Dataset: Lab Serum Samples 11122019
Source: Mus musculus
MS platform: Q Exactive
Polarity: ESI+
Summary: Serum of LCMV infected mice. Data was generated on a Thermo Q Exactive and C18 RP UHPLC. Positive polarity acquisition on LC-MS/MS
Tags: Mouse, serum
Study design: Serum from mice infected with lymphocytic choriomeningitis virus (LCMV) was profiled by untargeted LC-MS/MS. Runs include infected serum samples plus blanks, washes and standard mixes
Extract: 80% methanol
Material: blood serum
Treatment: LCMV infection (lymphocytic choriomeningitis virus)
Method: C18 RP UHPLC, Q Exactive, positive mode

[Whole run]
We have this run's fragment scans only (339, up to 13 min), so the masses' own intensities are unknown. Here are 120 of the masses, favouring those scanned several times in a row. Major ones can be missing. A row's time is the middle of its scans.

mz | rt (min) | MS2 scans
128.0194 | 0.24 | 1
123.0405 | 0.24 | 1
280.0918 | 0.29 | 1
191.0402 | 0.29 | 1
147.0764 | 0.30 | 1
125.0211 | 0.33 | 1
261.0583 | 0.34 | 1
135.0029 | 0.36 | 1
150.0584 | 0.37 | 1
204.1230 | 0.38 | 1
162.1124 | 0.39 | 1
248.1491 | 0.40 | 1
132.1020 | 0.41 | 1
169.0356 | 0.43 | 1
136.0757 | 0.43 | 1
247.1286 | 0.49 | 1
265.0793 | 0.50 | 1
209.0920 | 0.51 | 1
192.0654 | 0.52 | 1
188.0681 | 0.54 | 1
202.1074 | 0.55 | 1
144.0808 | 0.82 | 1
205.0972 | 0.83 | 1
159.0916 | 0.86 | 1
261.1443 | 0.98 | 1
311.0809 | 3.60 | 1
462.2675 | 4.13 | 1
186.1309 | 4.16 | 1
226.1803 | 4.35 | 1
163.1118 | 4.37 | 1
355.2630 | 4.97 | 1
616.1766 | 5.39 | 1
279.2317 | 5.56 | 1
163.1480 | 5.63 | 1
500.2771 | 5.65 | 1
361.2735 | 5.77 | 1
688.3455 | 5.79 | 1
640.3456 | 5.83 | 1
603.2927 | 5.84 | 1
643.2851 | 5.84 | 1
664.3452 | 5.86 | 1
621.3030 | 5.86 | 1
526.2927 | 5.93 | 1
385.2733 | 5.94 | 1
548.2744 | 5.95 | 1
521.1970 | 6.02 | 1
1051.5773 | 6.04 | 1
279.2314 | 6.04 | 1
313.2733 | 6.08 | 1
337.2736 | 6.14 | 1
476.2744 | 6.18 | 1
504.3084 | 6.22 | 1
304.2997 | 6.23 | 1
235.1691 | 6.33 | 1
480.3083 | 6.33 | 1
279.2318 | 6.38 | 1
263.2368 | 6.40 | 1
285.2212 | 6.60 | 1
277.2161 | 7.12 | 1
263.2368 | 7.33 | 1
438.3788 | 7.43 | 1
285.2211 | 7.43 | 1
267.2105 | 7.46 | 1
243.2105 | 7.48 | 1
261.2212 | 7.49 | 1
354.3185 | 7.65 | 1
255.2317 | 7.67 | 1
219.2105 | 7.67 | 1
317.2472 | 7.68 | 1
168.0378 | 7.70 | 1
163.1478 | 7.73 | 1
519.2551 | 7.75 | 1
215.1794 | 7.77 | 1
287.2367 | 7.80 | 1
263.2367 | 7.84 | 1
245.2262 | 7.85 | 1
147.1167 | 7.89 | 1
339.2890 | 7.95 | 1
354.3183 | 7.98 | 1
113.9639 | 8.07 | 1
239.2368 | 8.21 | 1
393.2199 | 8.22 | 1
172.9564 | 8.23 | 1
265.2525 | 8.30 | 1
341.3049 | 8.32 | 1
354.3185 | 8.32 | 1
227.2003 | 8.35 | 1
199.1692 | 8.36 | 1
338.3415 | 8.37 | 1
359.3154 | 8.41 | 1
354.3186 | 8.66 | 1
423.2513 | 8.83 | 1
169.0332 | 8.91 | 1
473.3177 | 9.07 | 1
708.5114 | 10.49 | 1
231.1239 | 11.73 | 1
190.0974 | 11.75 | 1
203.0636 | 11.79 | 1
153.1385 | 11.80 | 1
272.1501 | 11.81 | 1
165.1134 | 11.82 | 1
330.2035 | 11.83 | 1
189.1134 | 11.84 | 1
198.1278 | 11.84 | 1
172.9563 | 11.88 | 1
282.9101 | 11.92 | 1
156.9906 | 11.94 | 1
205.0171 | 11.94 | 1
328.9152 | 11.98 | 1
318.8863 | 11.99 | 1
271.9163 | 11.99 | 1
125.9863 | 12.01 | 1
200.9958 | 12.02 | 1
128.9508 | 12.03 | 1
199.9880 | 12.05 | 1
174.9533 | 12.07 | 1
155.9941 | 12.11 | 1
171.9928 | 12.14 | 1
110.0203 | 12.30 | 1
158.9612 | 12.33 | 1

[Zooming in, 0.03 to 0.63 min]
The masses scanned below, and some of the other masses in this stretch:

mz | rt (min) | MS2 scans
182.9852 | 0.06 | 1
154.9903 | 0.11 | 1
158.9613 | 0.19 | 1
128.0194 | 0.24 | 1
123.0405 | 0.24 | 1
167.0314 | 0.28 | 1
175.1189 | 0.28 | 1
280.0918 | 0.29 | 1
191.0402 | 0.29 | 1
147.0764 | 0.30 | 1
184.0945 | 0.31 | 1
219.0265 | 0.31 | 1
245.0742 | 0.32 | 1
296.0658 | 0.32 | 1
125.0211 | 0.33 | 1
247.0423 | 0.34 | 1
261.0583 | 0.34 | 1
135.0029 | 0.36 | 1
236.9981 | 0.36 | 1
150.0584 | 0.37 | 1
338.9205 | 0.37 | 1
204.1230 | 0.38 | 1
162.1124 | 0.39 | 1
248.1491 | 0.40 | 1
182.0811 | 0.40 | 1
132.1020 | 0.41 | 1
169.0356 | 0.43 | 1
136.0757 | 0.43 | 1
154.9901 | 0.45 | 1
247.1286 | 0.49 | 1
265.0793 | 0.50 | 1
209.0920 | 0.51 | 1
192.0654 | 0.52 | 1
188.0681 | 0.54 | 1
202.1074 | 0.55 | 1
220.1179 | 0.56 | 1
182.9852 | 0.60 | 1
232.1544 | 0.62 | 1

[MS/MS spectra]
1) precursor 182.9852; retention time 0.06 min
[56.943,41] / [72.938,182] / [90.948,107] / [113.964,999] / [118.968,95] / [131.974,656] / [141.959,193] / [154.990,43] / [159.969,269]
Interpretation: Likely inorganic or metal-containing ion.

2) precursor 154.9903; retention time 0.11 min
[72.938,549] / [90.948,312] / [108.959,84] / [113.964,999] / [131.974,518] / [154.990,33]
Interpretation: Likely inorganic or metal-containing ion.

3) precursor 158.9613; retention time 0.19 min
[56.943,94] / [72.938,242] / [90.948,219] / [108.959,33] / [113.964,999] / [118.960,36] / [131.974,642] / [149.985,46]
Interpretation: Likely salt cluster ion.

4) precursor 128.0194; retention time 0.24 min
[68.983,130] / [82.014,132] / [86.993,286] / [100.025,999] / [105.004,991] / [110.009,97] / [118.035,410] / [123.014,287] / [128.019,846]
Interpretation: Probably not a sample metabolite as such: magnesium adduct ion, MgC3H6NO3+.

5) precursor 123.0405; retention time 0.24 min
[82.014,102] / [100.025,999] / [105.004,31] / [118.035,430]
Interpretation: Probably not a sample metabolite as such: magnesium adduct ion, MgC4H7N2O+.

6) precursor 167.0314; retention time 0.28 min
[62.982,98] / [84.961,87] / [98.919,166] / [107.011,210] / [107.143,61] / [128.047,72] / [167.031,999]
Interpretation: Best ion formula, uncertain: C6H8NaO4+. This scan alone may not settle the call.

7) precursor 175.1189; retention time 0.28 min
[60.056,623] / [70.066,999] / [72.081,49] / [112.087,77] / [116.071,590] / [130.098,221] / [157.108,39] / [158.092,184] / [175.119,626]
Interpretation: Tentatively Arginine, NC(N)=NCCCC(N)C(=O)O (C6H14N4O2, [M+H]+). Likely class: Carboxylic acids and derivatives.
Possible structures for C6H14N4O2 [M+H]+ (probability): 70% Arginine, NC(N)=NCCCC(N)C(=O)O; 30% not listed
Assigned peaks: 175.119 = precursor; 158.092 = C6H12N3O2+ loss of NH3; 130.098 = C5H12N3O+ loss of CH3NO; 116.071 = C5H10NO2+ loss of CH5N3; 112.087 = C5H10N3+ loss of CH5NO2; 72.081 = C4H10N+; 70.066 = C4H8N+

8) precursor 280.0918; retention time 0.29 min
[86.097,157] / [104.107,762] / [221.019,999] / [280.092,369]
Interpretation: [M+Na]+ of C8H20NO6P: Glycero-3-phosphocholine, C[N+](C)(C)CCOP(=O)([O-])OCC(O)CO. Likely class: Glycerophospholipids.
Possible structures for C8H20NO6P [M+Na]+ (probability): 98% Glycero-3-phosphocholine, C[N+](C)(C)CCOP(=O)([O-])OCC(O)CO; 2% not listed
Assigned peaks: 280.092 = precursor; 221.019 = C5H11NaO6P+ loss of C3H9N; 104.107 = C5H14NO+ choline; 86.097 = C5H12N+

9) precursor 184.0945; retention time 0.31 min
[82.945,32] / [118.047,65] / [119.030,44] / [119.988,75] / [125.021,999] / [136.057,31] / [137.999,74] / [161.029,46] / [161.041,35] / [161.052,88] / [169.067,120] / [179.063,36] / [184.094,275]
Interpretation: Likely Carnitine, C[N+](C)(C)CC(O)CC(=O)O (C7H15NO3, [M+Na]+).
Possible structures for C7H16NO3 [M+Na]+ (probability): 77% Carnitine, C[N+](C)(C)CC(O)CC(=O)O; 23% not listed
Assigned peaks: 184.094 = precursor; 125.021 = C4H6NaO3+ loss of C3H9N

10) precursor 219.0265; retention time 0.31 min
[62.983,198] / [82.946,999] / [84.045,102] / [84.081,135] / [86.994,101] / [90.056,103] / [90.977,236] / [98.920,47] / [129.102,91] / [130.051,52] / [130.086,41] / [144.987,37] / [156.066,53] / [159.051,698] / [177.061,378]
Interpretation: Fragments with one fitting formula: 90.056 C3H8NO2+, 84.045 C4H6NO+.

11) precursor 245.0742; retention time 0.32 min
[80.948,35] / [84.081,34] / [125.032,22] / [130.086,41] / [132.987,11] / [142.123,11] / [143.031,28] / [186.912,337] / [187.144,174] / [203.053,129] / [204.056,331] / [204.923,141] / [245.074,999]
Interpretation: Best ion formula, uncertain: C7H14N2NaO6+.

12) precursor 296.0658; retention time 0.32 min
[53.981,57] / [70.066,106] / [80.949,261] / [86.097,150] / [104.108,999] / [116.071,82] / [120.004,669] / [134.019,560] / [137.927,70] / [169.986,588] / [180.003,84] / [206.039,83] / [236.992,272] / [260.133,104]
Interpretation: Comes out with scan 8, and the two masses fit one molecule, C8H20NO6P, as [M+Na]+ there and [M+K]+ here. The ion is then C8H20KNO6P+.

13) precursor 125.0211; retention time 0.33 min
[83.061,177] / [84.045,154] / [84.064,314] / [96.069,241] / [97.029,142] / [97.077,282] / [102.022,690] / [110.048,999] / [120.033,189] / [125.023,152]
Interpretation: Best ion formula, uncertain: C4H6NaO3+. Possibly formed in the source.

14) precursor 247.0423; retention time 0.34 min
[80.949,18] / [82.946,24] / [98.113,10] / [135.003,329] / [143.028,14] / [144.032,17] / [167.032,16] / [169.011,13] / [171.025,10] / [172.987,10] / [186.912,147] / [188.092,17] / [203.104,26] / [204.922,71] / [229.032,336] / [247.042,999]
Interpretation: C7H12NaO8+; most likely C7H12O8 as [M+Na]+. No structure assigned.

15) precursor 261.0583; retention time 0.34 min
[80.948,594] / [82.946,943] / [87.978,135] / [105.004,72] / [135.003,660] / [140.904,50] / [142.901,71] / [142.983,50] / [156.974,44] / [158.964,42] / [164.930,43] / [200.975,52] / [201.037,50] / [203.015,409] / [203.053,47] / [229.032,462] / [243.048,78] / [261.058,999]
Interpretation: C8H14NaO8+; most likely C8H14O8 as [M+Na]+. No structure assigned.

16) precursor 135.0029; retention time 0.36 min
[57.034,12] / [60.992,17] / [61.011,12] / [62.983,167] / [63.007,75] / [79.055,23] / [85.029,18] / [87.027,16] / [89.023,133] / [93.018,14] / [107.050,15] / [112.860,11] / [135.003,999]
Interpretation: Not annotated.

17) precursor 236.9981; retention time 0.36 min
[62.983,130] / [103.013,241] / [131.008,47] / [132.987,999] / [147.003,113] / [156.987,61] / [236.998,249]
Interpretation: Likely inorganic or metal-containing ion. This scan alone may not settle the call.

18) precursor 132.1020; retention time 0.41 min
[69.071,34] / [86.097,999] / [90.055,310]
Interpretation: [M+H]+ of C6H13NO2; a weak lead is Leucine, CC(C)CC(N)C(=O)O or something close to it. Likely class: Carboxylic acids and derivatives.
Assigned peaks: 90.055 = C3H8NO2+ loss of C3H6; 86.097 = C5H12N+ loss of CH2O2

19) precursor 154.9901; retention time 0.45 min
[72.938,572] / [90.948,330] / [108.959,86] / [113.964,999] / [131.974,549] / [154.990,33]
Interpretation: Likely inorganic or metal-containing ion.

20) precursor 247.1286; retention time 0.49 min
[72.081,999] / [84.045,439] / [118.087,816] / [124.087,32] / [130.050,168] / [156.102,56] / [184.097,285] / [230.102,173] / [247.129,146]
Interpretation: Likely gamma-glutamylvaline, CC(C)C(NC(=O)CCC(N)C(=O)O)C(=O)O (C10H18N2O5, [M+H]+). Likely class: Carboxylic acids and derivatives.
Possible structures for C10H18N2O5 [M+H]+ (probability): 71% gamma-glutamylvaline, CC(C)C(NC(=O)CCC(N)C(=O)O)C(=O)O; 4% 2-amino-5-[[(1S)-1-carboxybutyl]amino]-5-oxopentanoic acid, CCCC(NC(=O)CCC(N)C(=O)O)C(=O)O; 25% not listed
Assigned peaks: 247.129 = precursor; 230.102 = C10H16NO5+ loss of NH3; 184.097 = C9H14NO3+ loss of CH5NO2; 156.102 = C8H14NO2+ loss of C2H5NO3; 130.050 = C5H8NO3+; 118.087 = C5H12NO2+; 84.045 = C4H6NO+; 72.081 = C4H10N+ valine immonium

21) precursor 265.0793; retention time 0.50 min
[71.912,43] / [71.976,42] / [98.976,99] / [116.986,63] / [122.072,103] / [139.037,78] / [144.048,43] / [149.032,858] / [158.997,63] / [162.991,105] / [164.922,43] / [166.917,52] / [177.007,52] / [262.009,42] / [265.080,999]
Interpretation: Likely Thymidine, Cc1cn(C2CC(O)C(CO)O2)c(=O)[nH]c1=O (C10H14N2O5, [M+Na]+). Likely class: Pyrimidine nucleosides. This scan alone may not settle the call.
Possible structures for C10H14N2O5 [M+Na]+ (probability): 76% Thymidine, Cc1cn(C2CC(O)C(CO)O2)c(=O)[nH]c1=O; 24% not listed
Assigned peaks: 265.080 = precursor; 149.032 = C5H6N2NaO2+; 139.037 = C5H8NaO3+

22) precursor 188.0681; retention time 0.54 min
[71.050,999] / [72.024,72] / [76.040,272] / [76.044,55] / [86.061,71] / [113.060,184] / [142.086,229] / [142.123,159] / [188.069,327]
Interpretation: Fragments with one fitting formula: 113.060 C6H9O2+, 86.061 C4H8NO+, 76.040 C2H6NO2+.

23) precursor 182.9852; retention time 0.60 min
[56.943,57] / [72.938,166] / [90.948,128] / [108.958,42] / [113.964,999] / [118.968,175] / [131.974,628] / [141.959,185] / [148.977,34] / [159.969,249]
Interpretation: Likely inorganic or metal-containing ion.

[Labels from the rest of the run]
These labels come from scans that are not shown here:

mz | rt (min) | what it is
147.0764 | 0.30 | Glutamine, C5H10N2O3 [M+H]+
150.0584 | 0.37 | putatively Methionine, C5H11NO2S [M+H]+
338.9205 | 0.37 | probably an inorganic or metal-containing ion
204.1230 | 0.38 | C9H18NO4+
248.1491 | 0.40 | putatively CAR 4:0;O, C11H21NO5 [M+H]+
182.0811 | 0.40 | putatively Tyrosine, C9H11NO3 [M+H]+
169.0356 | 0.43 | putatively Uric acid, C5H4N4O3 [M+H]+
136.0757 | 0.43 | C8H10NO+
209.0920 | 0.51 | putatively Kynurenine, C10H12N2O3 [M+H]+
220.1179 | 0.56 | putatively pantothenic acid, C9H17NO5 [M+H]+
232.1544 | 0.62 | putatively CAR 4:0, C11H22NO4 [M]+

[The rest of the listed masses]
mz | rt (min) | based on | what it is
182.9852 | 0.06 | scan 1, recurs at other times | probably an inorganic or metal-containing ion (perhaps background, or a peak's tail)
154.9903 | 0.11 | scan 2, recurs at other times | probably an inorganic or metal-containing ion (perhaps background, or a peak's tail)
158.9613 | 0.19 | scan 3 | probably a salt cluster ion
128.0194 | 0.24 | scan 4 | probably a magnesium adduct ion
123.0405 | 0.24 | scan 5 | probably a magnesium adduct ion
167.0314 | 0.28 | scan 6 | tentatively C6H8NaO4+
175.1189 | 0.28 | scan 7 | tentatively Arginine, C6H14N4O2 [M+H]+
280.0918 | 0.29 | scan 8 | Glycero-3-phosphocholine, C8H20NO6P [M+Na]+
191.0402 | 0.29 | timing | probably [M+2Na-H]+ of the molecule that gives 147.0764 (Glutamine)
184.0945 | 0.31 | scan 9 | likely Carnitine, C7H15NO3 [M+Na]+
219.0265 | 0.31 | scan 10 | not assigned
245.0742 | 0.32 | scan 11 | tentatively C7H14N2NaO6+
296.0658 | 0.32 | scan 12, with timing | probably [M+K]+ of the molecule that gives 280.0918 (Glycero-3-phosphocholine)
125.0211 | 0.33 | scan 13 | tentatively C4H6NaO3+
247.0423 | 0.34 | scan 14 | probably C7H12O8 [M+Na]+
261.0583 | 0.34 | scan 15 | probably C8H14O8 [M+Na]+
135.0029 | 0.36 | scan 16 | not assigned
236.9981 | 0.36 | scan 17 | probably an inorganic or metal-containing ion
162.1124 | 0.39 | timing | probably [M+H]+ of the molecule that gives 184.0945 (likely Carnitine)
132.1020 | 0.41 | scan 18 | tentatively Leucine or an isomer, C6H13NO2 [M+H]+
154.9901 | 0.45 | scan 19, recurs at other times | probably an inorganic or metal-containing ion (perhaps background, or a peak's tail)
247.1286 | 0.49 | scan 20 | likely gamma-glutamylvaline, C10H18N2O5 [M+H]+
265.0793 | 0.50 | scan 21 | likely Thymidine, C10H14N2O5 [M+Na]+
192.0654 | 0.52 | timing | probably [M+H-NH3]+ of the molecule that gives 209.0920 (putatively Kynurenine)
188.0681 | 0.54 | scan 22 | not assigned
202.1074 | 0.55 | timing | probably [M+H-H2O]+ of the molecule that gives 220.1179 (putatively pantothenic acid)
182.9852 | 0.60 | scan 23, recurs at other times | probably an inorganic or metal-containing ion (perhaps background, or a peak's tail)

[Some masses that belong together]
- At 0.29 min, 2 masses probably come from one molecule, Glycero-3-phosphocholine (C8H20NO6P): 280.0918 [M+Na]+ and 296.0658 [M+K]+.
- At 0.30 min, 2 masses probably come from one molecule, Glutamine (C5H10N2O3): 147.0764 [M+H]+ and 191.0402 [M+2Na-H]+.
- At 0.31 min, 2 masses probably come from one molecule, likely Carnitine (C7H15NO3): 184.0945 [M+Na]+ and 162.1124 [M+H]+.
- At 0.51 min, 2 masses probably come from one molecule, putatively Kynurenine (C10H12N2O3): 209.0920 [M+H]+ and 192.0654 [M+H-NH3]+.
- At 0.56 min, 2 masses probably come from one molecule, putatively pantothenic acid (C9H17NO5): 220.1179 [M+H]+ and 202.1074 [M+H-H2O]+.